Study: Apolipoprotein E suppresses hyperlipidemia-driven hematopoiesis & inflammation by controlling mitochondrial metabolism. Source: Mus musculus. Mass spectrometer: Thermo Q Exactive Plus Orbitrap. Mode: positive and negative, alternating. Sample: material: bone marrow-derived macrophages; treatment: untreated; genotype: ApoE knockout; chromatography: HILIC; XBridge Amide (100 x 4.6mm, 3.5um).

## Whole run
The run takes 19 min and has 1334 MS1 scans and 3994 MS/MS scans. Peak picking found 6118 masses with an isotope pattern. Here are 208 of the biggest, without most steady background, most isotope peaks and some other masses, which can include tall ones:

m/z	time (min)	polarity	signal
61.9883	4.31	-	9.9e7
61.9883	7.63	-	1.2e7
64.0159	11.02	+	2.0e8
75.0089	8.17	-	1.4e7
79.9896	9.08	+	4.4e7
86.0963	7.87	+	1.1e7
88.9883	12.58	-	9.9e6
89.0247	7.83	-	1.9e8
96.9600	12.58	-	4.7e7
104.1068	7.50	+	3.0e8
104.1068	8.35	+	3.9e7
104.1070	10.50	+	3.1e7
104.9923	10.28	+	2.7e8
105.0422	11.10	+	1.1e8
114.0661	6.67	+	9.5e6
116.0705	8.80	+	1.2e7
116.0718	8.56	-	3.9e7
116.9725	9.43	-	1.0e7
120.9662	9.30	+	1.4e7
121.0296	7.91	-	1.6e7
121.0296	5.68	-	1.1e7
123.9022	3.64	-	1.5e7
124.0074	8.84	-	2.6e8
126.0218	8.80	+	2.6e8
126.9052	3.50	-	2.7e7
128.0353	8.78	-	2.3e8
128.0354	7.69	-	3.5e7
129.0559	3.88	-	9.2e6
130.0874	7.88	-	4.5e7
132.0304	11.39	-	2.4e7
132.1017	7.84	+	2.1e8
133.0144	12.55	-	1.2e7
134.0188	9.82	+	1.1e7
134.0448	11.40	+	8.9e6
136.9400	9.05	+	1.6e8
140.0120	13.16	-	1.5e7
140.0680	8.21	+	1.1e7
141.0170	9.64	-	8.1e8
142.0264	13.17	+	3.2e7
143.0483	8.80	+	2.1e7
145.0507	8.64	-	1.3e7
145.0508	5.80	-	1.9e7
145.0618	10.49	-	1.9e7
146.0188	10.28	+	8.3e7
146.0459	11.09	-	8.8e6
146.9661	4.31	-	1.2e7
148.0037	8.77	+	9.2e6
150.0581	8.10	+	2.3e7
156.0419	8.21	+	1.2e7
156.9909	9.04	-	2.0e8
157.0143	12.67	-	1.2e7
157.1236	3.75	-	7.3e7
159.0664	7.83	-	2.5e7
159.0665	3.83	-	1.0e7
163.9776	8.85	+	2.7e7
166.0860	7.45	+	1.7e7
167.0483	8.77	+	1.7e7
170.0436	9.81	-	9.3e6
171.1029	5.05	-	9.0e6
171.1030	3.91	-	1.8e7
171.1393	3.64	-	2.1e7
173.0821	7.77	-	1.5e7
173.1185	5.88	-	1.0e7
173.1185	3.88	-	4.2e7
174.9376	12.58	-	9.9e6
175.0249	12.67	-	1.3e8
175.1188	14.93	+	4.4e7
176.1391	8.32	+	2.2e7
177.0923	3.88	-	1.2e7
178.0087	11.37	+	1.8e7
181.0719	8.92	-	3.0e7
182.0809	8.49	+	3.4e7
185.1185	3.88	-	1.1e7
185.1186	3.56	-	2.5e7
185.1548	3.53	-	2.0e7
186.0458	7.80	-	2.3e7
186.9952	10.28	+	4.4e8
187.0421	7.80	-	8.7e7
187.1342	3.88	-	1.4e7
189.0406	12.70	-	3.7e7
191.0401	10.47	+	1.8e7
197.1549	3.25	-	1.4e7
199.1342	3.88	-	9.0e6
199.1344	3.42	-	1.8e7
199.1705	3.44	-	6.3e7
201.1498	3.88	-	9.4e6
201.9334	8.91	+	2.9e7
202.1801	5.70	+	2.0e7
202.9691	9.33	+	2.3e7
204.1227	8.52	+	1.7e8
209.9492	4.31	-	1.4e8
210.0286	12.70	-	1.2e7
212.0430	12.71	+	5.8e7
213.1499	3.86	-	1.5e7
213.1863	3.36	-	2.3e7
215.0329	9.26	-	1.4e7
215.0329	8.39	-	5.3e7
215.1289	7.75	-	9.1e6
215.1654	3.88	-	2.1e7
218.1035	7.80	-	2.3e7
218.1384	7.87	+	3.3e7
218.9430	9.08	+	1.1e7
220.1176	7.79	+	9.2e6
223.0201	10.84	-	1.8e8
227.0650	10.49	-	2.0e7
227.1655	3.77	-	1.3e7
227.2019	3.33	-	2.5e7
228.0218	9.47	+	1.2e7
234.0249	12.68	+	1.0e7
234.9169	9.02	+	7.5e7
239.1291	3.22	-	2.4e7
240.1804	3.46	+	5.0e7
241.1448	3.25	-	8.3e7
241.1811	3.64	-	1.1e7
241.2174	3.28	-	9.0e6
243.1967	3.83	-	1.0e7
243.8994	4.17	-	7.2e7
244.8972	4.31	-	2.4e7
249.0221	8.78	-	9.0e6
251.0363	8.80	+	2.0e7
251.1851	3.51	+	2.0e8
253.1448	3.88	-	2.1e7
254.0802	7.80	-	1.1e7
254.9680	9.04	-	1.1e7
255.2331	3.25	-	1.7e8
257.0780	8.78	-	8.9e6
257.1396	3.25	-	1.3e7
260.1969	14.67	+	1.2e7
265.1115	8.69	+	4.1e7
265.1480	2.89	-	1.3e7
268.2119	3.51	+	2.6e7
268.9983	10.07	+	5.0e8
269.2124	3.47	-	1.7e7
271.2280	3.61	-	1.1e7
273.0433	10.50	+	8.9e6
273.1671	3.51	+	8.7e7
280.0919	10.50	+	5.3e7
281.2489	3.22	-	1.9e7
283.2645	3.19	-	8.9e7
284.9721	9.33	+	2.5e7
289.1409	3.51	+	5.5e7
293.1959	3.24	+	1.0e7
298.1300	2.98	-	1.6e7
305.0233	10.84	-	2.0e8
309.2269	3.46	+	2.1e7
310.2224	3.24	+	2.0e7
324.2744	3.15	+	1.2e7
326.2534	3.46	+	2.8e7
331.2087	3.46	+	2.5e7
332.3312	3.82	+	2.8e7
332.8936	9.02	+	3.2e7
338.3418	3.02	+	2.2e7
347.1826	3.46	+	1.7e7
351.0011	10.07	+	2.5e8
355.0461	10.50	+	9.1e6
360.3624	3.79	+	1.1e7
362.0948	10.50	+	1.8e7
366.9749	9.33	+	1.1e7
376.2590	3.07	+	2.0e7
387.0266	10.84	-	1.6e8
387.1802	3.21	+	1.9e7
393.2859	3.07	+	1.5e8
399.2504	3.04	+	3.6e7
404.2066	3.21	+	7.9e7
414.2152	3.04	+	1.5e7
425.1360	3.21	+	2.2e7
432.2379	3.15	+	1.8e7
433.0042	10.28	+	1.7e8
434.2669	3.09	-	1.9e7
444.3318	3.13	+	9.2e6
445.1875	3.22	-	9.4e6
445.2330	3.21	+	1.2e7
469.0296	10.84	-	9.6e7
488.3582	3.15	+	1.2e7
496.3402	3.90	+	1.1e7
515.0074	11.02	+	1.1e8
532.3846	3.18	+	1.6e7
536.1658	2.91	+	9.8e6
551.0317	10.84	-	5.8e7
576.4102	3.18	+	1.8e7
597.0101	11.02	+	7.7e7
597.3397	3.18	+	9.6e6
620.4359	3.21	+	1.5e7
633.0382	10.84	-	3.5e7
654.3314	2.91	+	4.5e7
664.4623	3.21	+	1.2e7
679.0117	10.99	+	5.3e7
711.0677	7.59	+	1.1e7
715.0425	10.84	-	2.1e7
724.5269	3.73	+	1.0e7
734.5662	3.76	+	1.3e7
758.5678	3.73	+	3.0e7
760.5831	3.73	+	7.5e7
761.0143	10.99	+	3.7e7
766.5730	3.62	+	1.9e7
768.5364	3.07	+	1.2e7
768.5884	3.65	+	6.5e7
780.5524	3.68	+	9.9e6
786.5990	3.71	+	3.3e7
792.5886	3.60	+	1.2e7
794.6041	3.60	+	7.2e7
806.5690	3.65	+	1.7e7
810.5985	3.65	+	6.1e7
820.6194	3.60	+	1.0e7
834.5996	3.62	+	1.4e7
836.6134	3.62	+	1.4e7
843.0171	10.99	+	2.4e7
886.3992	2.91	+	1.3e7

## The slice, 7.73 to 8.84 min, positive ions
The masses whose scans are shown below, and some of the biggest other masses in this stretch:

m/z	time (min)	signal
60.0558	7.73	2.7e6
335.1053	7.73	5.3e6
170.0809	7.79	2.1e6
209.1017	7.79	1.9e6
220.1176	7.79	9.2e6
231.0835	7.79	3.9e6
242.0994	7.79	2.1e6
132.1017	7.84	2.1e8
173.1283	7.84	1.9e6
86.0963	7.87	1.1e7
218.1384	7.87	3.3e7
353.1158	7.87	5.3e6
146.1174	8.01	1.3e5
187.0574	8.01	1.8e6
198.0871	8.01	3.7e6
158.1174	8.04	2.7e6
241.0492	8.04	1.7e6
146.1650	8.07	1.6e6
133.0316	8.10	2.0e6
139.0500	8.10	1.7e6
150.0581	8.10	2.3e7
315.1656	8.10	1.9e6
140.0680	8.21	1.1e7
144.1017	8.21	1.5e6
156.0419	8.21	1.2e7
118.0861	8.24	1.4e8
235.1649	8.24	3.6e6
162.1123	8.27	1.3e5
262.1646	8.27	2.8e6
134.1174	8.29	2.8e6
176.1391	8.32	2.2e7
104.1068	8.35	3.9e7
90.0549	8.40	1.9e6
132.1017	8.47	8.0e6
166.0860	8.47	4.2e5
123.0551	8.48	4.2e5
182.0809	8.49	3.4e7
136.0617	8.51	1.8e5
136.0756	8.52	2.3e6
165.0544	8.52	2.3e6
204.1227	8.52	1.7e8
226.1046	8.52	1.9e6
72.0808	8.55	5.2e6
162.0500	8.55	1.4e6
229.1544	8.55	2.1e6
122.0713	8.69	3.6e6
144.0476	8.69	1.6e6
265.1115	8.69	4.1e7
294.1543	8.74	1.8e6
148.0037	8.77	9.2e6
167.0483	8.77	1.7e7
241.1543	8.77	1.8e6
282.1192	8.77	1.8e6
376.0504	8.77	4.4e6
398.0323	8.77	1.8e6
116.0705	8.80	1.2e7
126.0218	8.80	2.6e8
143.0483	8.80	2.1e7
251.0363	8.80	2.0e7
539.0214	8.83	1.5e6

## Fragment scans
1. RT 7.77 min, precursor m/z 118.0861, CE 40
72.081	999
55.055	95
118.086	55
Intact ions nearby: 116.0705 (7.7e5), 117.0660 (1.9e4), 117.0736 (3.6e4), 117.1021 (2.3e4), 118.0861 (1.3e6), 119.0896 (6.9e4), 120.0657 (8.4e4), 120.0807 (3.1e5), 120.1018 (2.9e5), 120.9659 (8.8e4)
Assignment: The ion is C5H12NO2+. Class: Carboxylic acids and derivatives.
Fragment ions:
55.055 = C4H7+ (loss of CH5NO2)
72.081 = C4H10N+ (loss of CH2O2)
118.086 = precursor

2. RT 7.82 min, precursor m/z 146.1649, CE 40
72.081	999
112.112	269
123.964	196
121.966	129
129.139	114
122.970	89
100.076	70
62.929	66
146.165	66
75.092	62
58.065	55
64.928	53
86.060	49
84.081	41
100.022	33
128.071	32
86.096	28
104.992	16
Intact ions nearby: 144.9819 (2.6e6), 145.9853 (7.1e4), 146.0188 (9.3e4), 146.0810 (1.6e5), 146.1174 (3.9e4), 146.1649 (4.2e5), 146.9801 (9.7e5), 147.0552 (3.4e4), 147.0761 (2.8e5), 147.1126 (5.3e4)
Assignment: spermidine, NCCCCNCCCN or a close isomer (C7H19N3, [M+H]+). Class: Organonitrogen compounds.
Fragment ions:
58.065 = C3H8N+ (loss of C4H12N2)
72.081 = C4H10N+ (loss of C3H10N2)
75.092 = C3H11N2+ (loss of C4H9N)
129.139 = C7H17N2+ (loss of NH3)
146.165 = precursor
Candidates for C7H19N3 [M+H]+, with the chance of each:
spermidine, NCCCCNCCCN, p=0.46
something else, p=0.54

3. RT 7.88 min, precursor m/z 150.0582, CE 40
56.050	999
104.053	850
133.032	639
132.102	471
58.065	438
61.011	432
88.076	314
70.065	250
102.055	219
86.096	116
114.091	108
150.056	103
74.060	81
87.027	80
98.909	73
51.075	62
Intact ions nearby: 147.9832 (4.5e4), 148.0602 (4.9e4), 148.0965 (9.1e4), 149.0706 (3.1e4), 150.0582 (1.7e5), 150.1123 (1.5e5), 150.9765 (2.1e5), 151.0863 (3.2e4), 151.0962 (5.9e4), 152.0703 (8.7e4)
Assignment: Tentative: Methionine (C5H11NO2S, [M+H]+), CSCCC(N)C(=O)O, or a close isomer. Belongs to Organic acids and derivatives / Carboxylic acids and derivatives.
Fragment ions:
56.050 = C3H6N+ (loss of C2H6O2S)
61.011 = C2H5S+ (loss of C3H7NO2)
74.060 = C3H8NO+ (loss of C2H4OS)
87.027 = C4H7S+ (loss of CH5NO2)
102.055 = C4H8NO2+ (loss of CH4S)
104.053 = C4H10NS+ (loss of CH2O2)
133.032 = C5H9O2S+ (loss of NH3)

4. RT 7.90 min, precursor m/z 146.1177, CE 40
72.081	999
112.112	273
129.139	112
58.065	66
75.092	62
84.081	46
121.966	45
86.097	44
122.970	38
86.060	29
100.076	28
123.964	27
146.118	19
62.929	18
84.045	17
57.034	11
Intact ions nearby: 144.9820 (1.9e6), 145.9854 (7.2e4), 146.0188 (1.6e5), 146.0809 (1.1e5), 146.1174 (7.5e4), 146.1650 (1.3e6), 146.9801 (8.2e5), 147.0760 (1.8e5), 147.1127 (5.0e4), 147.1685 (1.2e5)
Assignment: The ion is C7H16NO2+. Class: Carboxylic acids and derivatives.
Fragment ions:
58.065 = C3H8N+ (loss of C4H8O2)
72.081 = C4H10N+ (loss of C3H6O2)
84.081 = C5H10N+ (loss of C2H6O2)
86.097 = C5H12N+ (loss of C2H4O2)
146.118 = precursor

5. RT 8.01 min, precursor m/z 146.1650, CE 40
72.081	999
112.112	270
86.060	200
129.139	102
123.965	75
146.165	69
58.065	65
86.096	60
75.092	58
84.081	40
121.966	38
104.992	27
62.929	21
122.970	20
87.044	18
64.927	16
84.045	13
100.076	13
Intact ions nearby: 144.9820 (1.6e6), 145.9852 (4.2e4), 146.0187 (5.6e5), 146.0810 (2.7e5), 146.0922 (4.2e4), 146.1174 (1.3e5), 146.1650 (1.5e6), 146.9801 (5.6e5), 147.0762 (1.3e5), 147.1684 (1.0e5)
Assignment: Putatively spermidine (C7H19N3, [M+H]+): NCCCCNCCCN Stereochemistry is not determined. (Organic nitrogen compounds / Organonitrogen compounds).
Fragment ions:
58.065 = C3H8N+ (loss of C4H12N2)
72.081 = C4H10N+ (*CCCCN)
75.092 = C3H11N2+ (loss of C4H9N)
129.139 = C7H17N2+ (loss of NH3)
146.165 = precursor

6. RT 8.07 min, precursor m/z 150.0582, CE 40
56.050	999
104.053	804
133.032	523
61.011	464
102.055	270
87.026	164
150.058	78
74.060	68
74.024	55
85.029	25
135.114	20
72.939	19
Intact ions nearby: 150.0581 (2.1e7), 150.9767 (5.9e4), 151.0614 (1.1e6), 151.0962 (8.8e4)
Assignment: Putatively Methionine (C5H11NO2S, [M+H]+): CSCCC(N)C(=O)O. (Organic acids and derivatives / Carboxylic acids and derivatives).
Fragment ions:
56.050 = C3H6N+ (loss of C2H6O2S)
61.011 = C2H5S+ (loss of C3H7NO2)
74.024 = C2H4NO2+ (loss of C3H8S)
74.060 = C3H8NO+ (loss of C2H4OS)
85.029 = C4H5O2+
87.026 = C4H7S+ (loss of CH5NO2)
102.055 = C4H8NO2+ (loss of CH4S)
104.053 = C4H10NS+ (loss of CH2O2)
133.032 = C5H9O2S+ (loss of NH3)
150.058 = precursor

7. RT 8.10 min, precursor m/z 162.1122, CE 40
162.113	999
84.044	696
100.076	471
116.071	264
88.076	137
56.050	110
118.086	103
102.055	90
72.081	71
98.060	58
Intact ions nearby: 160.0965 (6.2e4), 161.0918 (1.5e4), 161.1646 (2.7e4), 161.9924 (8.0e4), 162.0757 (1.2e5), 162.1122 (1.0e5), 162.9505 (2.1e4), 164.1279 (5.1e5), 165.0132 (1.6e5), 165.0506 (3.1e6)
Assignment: The ion is C7H16NO3+.
Fragment ions:
56.050 = C3H6N+
72.081 = C4H10N+ (loss of C3H6O3)
84.044 = C4H6NO+
88.076 = C4H10NO+ (loss of C3H6O2)
98.060 = C5H8NO+
100.076 = C5H10NO+ (loss of C2H6O2)
102.055 = C4H8NO2+ (loss of C3H8O)
116.071 = C5H10NO2+ (loss of C2H6O)
118.086 = C5H12NO2+ (loss of C2H4O)
162.113 = precursor

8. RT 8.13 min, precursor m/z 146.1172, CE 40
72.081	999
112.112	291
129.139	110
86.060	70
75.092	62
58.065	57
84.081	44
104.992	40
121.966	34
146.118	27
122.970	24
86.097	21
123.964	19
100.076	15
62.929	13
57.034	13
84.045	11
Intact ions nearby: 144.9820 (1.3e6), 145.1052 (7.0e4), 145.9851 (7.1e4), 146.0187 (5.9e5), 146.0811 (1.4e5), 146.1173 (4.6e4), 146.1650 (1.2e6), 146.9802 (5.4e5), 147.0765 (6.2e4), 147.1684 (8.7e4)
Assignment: The ion is C7H16NO2+. Class: Carboxylic acids and derivatives.
Fragment ions:
58.065 = C3H8N+ (loss of C4H8O2)
72.081 = C4H10N+ (loss of C3H6O2)
84.081 = C5H10N+ (loss of C2H6O2)
86.060 = C4H8NO+ (loss of C3H8O)
146.118 = precursor

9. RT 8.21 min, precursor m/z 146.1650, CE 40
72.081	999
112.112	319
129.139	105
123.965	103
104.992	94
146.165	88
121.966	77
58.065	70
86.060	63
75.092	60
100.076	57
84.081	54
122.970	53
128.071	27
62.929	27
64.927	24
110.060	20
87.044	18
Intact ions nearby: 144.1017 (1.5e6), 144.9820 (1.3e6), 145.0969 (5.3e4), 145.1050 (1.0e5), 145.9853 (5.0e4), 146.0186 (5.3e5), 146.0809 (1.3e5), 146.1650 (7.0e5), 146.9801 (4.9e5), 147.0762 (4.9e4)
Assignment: C7H19N3, seen as [M+H]+. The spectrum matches spermidine, C(N)CCNCCCCN (MSI level 2). Compound class: Organic nitrogen compounds > Organonitrogen compounds.
Fragment ions:
58.065 = C3H8N+ (loss of C4H12N2)
72.081 = C4H10N+ (*CCCCN)
75.092 = C3H11N2+ (loss of C4H9N)
129.139 = C7H17N2+ (loss of NH3)
146.165 = precursor

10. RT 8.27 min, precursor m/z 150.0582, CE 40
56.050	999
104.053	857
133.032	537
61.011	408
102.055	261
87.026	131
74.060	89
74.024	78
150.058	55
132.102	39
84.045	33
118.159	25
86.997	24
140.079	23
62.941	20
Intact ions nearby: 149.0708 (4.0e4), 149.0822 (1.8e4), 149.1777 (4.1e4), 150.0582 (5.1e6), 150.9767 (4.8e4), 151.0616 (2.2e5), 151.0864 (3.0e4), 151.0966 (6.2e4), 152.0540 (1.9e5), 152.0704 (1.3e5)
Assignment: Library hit: Methionine; C5H11NO2S; [M+H]+; OC(=O)C(N)CCSC. (Organic acids and derivatives > Carboxylic acids and derivatives).
Fragment ions:
56.050 = C3H6N+ (loss of C2H6O2S)
61.011 = C2H5S+ (loss of C3H7NO2)
74.024 = C2H4NO2+ (loss of C3H8S)
74.060 = C3H8NO+ (loss of C2H4OS)
84.045 = C4H6NO+
87.026 = C4H7S+ (loss of CH5NO2)
102.055 = C4H8NO2+ (loss of CH4S)
104.053 = C4H10NS+ (loss of CH2O2)
133.032 = C5H9O2S+ (loss of NH3)
150.058 = precursor

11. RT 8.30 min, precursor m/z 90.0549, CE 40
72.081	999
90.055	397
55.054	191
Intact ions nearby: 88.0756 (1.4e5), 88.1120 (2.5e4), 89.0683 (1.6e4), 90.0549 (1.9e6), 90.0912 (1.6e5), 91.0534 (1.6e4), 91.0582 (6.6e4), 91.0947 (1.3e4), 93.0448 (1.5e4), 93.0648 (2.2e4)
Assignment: The ion is C3H8NO2+. Some main peaks are unassigned, so the spectrum may be mixed.

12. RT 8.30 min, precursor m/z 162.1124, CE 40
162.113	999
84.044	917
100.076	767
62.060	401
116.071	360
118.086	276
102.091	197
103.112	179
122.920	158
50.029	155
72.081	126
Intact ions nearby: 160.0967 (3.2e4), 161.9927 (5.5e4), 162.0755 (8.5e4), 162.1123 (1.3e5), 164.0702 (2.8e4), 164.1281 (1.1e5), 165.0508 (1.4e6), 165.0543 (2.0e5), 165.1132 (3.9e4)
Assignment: The ion is C7H16NO3+.
Fragment ions:
62.060 = C2H8NO+
72.081 = C4H10N+ (loss of C3H6O3)
84.044 = C4H6NO+
100.076 = C5H10NO+ (loss of C2H6O2)
102.091 = C5H12NO+ (loss of C2H4O2)
103.112 = C6H15O+ (loss of CHNO2)
116.071 = C5H10NO2+ (loss of C2H6O)
118.086 = C5H12NO2+ (loss of C2H4O)
162.113 = precursor

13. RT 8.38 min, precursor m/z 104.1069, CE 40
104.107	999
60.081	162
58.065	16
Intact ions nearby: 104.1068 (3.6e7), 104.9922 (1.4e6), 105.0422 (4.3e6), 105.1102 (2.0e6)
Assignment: [M]+ of C5H14NO; best candidate, uncertain: Choline, C[N+](C)(C)CCO. Class: Organonitrogen compounds.
Fragment ions:
58.065 = C3H8N+ (loss of C2H6O)
60.081 = C3H10N+ (loss of C2H4O)
104.107 = precursor
Candidates for C5H14NO [M]+, with the chance of each:
Choline, C[N+](C)(C)CCO, p=0.62
something else, p=0.38

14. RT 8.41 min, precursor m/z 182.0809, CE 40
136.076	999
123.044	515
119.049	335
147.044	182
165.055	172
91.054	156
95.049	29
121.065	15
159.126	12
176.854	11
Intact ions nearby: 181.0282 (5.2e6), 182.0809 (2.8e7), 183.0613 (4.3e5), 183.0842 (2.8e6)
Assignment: Tyrosine, C9H11NO3, [M+H]+, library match (level 2). SMILES NC(Cc1ccc(O)cc1)C(=O)O. Class: Carboxylic acids and derivatives.
Fragment ions:
91.054 = C7H7+ (loss of C2H5NO3)
95.049 = C6H7O+ (loss of C3H5NO2)
119.049 = C8H7O+ (loss of CH5NO2)
123.044 = C7H7O2+ (loss of C2H5NO)
136.076 = C8H10NO+ (loss of CH2O2)
147.044 = C9H7O2+ (loss of H2O + NH3)
165.055 = C9H9O3+ (loss of NH3)

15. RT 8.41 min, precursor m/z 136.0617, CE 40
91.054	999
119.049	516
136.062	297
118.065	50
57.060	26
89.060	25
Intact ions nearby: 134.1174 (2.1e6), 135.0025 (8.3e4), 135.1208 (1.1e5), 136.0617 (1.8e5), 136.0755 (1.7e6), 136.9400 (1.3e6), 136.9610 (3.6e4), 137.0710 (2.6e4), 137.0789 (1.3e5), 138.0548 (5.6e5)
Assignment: The ion is C5H6N5+. Some main peaks are unassigned, so the spectrum may be mixed. The spectrum may be mixed.

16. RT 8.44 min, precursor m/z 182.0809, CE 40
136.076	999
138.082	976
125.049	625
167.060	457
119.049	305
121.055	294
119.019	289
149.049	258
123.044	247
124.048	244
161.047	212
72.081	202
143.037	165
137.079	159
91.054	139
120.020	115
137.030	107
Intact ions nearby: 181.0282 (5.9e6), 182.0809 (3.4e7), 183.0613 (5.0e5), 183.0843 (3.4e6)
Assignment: [M+H]+ of C9H11NO3, probably Tyrosine, NC(Cc1ccc(O)cc1)C(=O)O. Some main peaks are unassigned, so the spectrum may be mixed.

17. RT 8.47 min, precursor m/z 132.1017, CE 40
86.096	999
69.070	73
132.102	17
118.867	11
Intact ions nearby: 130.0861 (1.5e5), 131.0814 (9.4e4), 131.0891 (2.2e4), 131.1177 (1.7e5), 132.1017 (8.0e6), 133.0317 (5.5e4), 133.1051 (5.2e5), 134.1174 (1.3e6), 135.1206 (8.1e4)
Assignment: Ion C6H14NO2+, likely [M+H]+ of C6H13NO2; structure open. Class: Carboxylic acids and derivatives.
Fragment ions:
69.070 = C5H9+ (loss of CH5NO2)
86.096 = C5H12N+ (loss of CH2O2)
132.102 = precursor
Candidates for C6H13NO2 [M+H]+, with the chance of each:
Leucine, CC(C)CC(N)C(=O)O, p=0.16
Isoleucine, CCC(C)C(N)C(=O)O, p=0.10
Norleucine, CCCCC(N)C(=O)O, p=0.04
something else, p=0.70

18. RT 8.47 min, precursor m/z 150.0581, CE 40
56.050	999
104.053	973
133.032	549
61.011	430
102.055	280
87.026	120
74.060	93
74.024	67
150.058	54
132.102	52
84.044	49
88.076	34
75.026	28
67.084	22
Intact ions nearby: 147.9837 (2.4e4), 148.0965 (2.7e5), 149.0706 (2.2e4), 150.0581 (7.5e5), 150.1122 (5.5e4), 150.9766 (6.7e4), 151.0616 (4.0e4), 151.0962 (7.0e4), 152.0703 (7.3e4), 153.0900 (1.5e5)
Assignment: Neutral formula C5H11NO2S ([M+H]+); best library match Methionine, SMILES CSCCC(N)C(=O)O. (Carboxylic acids and derivatives).
Fragment ions:
56.050 = C3H6N+ (loss of C2H6O2S)
61.011 = C2H5S+ (loss of C3H7NO2)
74.024 = C2H4NO2+ (loss of C3H8S)
74.060 = C3H8NO+ (loss of C2H4OS)
84.044 = C4H6NO+
87.026 = C4H7S+ (loss of CH5NO2)
102.055 = C4H8NO2+ (loss of CH4S)
104.053 = C4H10NS+ (loss of CH2O2)
133.032 = C5H9O2S+ (loss of NH3)
150.058 = precursor

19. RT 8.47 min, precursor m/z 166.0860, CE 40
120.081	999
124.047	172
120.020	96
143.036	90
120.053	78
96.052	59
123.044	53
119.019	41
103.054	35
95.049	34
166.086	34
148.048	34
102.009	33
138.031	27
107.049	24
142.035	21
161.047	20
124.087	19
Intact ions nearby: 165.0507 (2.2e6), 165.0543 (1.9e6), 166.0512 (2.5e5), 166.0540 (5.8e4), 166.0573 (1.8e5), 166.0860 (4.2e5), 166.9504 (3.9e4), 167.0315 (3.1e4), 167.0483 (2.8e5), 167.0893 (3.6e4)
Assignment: The ion is C9H12NO2+. The spectrum may be mixed.
Fragment ions:
120.081 = C8H10N+ (loss of CH2O2)
123.044 = C7H7O2+ (loss of C2H5N)
166.086 = precursor
Candidates, with the chance of each:
Cinnamic acid, O=C(O)C=Cc1ccccc1 as [M+NH4]+, p=0.29
Phenylalanine, NC(Cc1ccccc1)C(=O)O as [M+H]+, p=0.11
something else, p=0.60

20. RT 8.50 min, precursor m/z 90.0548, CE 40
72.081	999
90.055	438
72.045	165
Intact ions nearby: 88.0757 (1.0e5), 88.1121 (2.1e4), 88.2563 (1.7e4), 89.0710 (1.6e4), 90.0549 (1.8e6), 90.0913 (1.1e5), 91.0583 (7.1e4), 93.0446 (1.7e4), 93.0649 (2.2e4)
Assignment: The ion is C3H8NO2+.

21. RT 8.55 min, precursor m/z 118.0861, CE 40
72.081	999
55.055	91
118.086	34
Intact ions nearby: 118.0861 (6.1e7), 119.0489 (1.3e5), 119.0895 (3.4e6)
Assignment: The ion is C5H12NO2+. Class: Carboxylic acids and derivatives.
Fragment ions:
55.055 = C4H7+ (loss of CH5NO2)
72.081 = C4H10N+ (loss of CH2O2)
118.086 = precursor

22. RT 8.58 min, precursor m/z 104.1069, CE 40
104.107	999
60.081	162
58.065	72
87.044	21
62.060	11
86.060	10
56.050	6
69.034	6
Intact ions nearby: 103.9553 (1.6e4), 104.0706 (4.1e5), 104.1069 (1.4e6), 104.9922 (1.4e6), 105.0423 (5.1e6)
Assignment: [M]+ of C5H14NO; best candidate, uncertain: Choline, C[N+](C)(C)CCO. Class: Organonitrogen compounds.
Fragment ions:
58.065 = C3H8N+ (loss of C2H6O)
60.081 = C3H10N+ (loss of C2H4O)
62.060 = C2H8NO+ (loss of C3H6)
104.107 = precursor
Candidates for C5H14NO [M]+, with the chance of each:
Choline, C[N+](C)(C)CCO, p=0.70
something else, p=0.30

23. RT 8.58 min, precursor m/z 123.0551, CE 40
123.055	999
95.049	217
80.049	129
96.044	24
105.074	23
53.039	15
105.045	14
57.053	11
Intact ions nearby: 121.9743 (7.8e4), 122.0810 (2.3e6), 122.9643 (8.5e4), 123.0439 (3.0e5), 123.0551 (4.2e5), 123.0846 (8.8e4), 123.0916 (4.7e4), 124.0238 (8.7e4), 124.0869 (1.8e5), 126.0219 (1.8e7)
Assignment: The ion is C6H7N2O+. The spectrum may be mixed.

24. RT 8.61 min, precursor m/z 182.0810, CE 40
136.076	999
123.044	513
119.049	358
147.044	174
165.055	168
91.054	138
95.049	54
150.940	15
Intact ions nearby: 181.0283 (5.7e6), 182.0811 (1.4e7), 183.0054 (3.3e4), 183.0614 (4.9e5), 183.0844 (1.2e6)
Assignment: Putatively Tyrosine (C9H11NO3, [M+H]+): NC(Cc1ccc(O)cc1)C(=O)O Isomers are not excluded. Belongs to Carboxylic acids and derivatives.
Fragment ions:
91.054 = C7H7+ (loss of C2H5NO3)
95.049 = C6H7O+ (loss of C3H5NO2)
119.049 = C8H7O+ (loss of CH5NO2)
123.044 = C7H7O2+ (loss of C2H5NO)
136.076 = C8H10NO+ (loss of CH2O2)
147.044 = C9H7O2+ (loss of H2O + NH3)
165.055 = C9H9O3+ (loss of NH3)

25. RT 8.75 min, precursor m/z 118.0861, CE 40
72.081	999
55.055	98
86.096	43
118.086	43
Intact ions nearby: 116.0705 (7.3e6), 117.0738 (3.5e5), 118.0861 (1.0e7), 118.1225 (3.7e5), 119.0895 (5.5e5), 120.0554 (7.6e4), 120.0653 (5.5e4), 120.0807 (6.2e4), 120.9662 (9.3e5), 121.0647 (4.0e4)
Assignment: The ion is C5H12NO2+. Class: Carboxylic acids and derivatives.
Fragment ions:
55.055 = C4H7+ (loss of CH5NO2)
72.081 = C4H10N+ (loss of CH2O2)
118.086 = precursor

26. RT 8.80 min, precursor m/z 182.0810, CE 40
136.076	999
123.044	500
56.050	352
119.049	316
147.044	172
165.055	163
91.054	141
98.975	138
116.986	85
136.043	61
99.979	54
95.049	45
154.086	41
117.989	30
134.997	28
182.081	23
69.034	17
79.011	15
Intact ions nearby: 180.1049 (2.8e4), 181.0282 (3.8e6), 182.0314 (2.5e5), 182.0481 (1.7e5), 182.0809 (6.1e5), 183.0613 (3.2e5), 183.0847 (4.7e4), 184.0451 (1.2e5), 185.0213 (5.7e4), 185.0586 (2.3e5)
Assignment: [M+H]+ of Tyrosine (C9H11NO3); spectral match. C(=O)(O)C(N)Cc1ccc(O)cc1. (Carboxylic acids and derivatives).
Fragment ions:
91.054 = C7H7+ (loss of C2H5NO3)
95.049 = C6H7O+ (loss of C3H5NO2)
119.049 = C8H7O+ (loss of CH5NO2)
123.044 = C7H7O2+ (loss of C2H5NO)
136.076 = C8H10NO+ (loss of CH2O2)
147.044 = C9H7O2+ (loss of H2O + NH3)
165.055 = C9H9O3+ (loss of NH3)
182.081 = precursor

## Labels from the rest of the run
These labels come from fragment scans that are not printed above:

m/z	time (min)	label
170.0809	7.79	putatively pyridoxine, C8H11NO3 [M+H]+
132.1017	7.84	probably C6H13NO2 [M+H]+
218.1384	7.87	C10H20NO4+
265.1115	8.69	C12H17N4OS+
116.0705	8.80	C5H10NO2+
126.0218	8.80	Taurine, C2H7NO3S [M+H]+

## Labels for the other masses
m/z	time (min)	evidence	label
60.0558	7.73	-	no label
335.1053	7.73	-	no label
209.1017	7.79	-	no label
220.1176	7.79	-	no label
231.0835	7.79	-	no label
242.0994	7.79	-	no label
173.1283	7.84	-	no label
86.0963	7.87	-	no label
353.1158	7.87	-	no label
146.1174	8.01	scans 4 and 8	C7H16NO2+
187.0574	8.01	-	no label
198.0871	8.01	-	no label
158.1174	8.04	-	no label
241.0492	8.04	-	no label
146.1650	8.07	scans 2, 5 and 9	spermidine or an isomer, C7H19N3 [M+H]+
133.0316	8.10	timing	probably [M+H-NH3]+ of the molecule that gives 150.0581 (putatively Methionine)
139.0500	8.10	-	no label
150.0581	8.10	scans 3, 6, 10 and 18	putatively Methionine, C5H11NO2S [M+H]+
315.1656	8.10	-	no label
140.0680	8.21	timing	probably [M+Na]+ of the molecule that gives 118.0861 (C5H11NO2)
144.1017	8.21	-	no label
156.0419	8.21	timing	probably [M+K]+ of the molecule that gives 118.0861 (C5H11NO2)
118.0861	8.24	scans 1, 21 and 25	C5H12NO2+, which with 140.0680, 156.0419 and 235.1649 fits [M+H]+ of C5H11NO2
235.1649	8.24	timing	probably [2M+H]+ of the molecule that gives 118.0861 (C5H11NO2)
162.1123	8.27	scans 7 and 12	C7H16NO3+
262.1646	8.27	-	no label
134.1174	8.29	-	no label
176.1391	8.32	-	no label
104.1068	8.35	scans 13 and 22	tentatively Choline, C5H14NO [M]+
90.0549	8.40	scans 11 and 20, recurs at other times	probably C3H8NO2+ (the spectrum may be mixed) (perhaps background, or a peak's tail)
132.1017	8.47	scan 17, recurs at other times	probably C6H13NO2 [M+H]+ (perhaps background, or a peak's tail)
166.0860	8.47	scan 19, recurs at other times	C9H12NO2+ (the spectrum may be mixed) (perhaps background, or a peak's tail)
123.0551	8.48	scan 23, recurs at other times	probably C6H7N2O+ (the spectrum may be mixed) (perhaps background, or a peak's tail)
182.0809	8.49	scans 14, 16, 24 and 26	putatively Tyrosine, C9H11NO3 [M+H]+
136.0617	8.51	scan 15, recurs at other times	probably C5H6N5+ (the spectrum may be mixed) (perhaps background, or a peak's tail)
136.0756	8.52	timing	probably an in-source fragment of the molecule that gives 182.0809 (putatively Tyrosine)
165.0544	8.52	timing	probably [M+H-NH3]+ of the molecule that gives 182.0809 (putatively Tyrosine)
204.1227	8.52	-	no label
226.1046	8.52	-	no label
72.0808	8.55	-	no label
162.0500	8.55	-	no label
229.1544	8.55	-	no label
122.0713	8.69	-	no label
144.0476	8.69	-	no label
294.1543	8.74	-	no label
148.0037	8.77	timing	probably [M+Na]+ of the molecule that gives 126.0218 (Taurine)
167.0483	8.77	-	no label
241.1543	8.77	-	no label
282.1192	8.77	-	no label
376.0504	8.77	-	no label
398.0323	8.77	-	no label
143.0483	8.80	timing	probably [M+NH4]+ of the molecule that gives 126.0218 (Taurine)
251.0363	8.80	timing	probably [2M+H]+ of the molecule that gives 126.0218 (Taurine)
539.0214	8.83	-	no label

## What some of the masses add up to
- At 8.10 min, 2 masses probably come from one molecule, putatively Methionine (C5H11NO2S): 150.0581 [M+H]+ and 133.0316 [M+H-NH3]+.
- At 8.24 min, 4 masses probably come from one molecule, C5H11NO2: 118.0861 [M+H]+, 140.0680 [M+Na]+, 156.0419 [M+K]+ and 235.1649 [2M+H]+.
- At 8.49 min, 3 masses probably come from one molecule, putatively Tyrosine (C9H11NO3): 182.0809 [M+H]+, 165.0544 [M+H-NH3]+ and 136.0756 fragment.
- At 8.80 min, 4 masses probably come from one molecule, Taurine (C2H7NO3S): 126.0218 [M+H]+, 148.0037 [M+Na]+, 143.0483 [M+NH4]+ and 251.0363 [2M+H]+.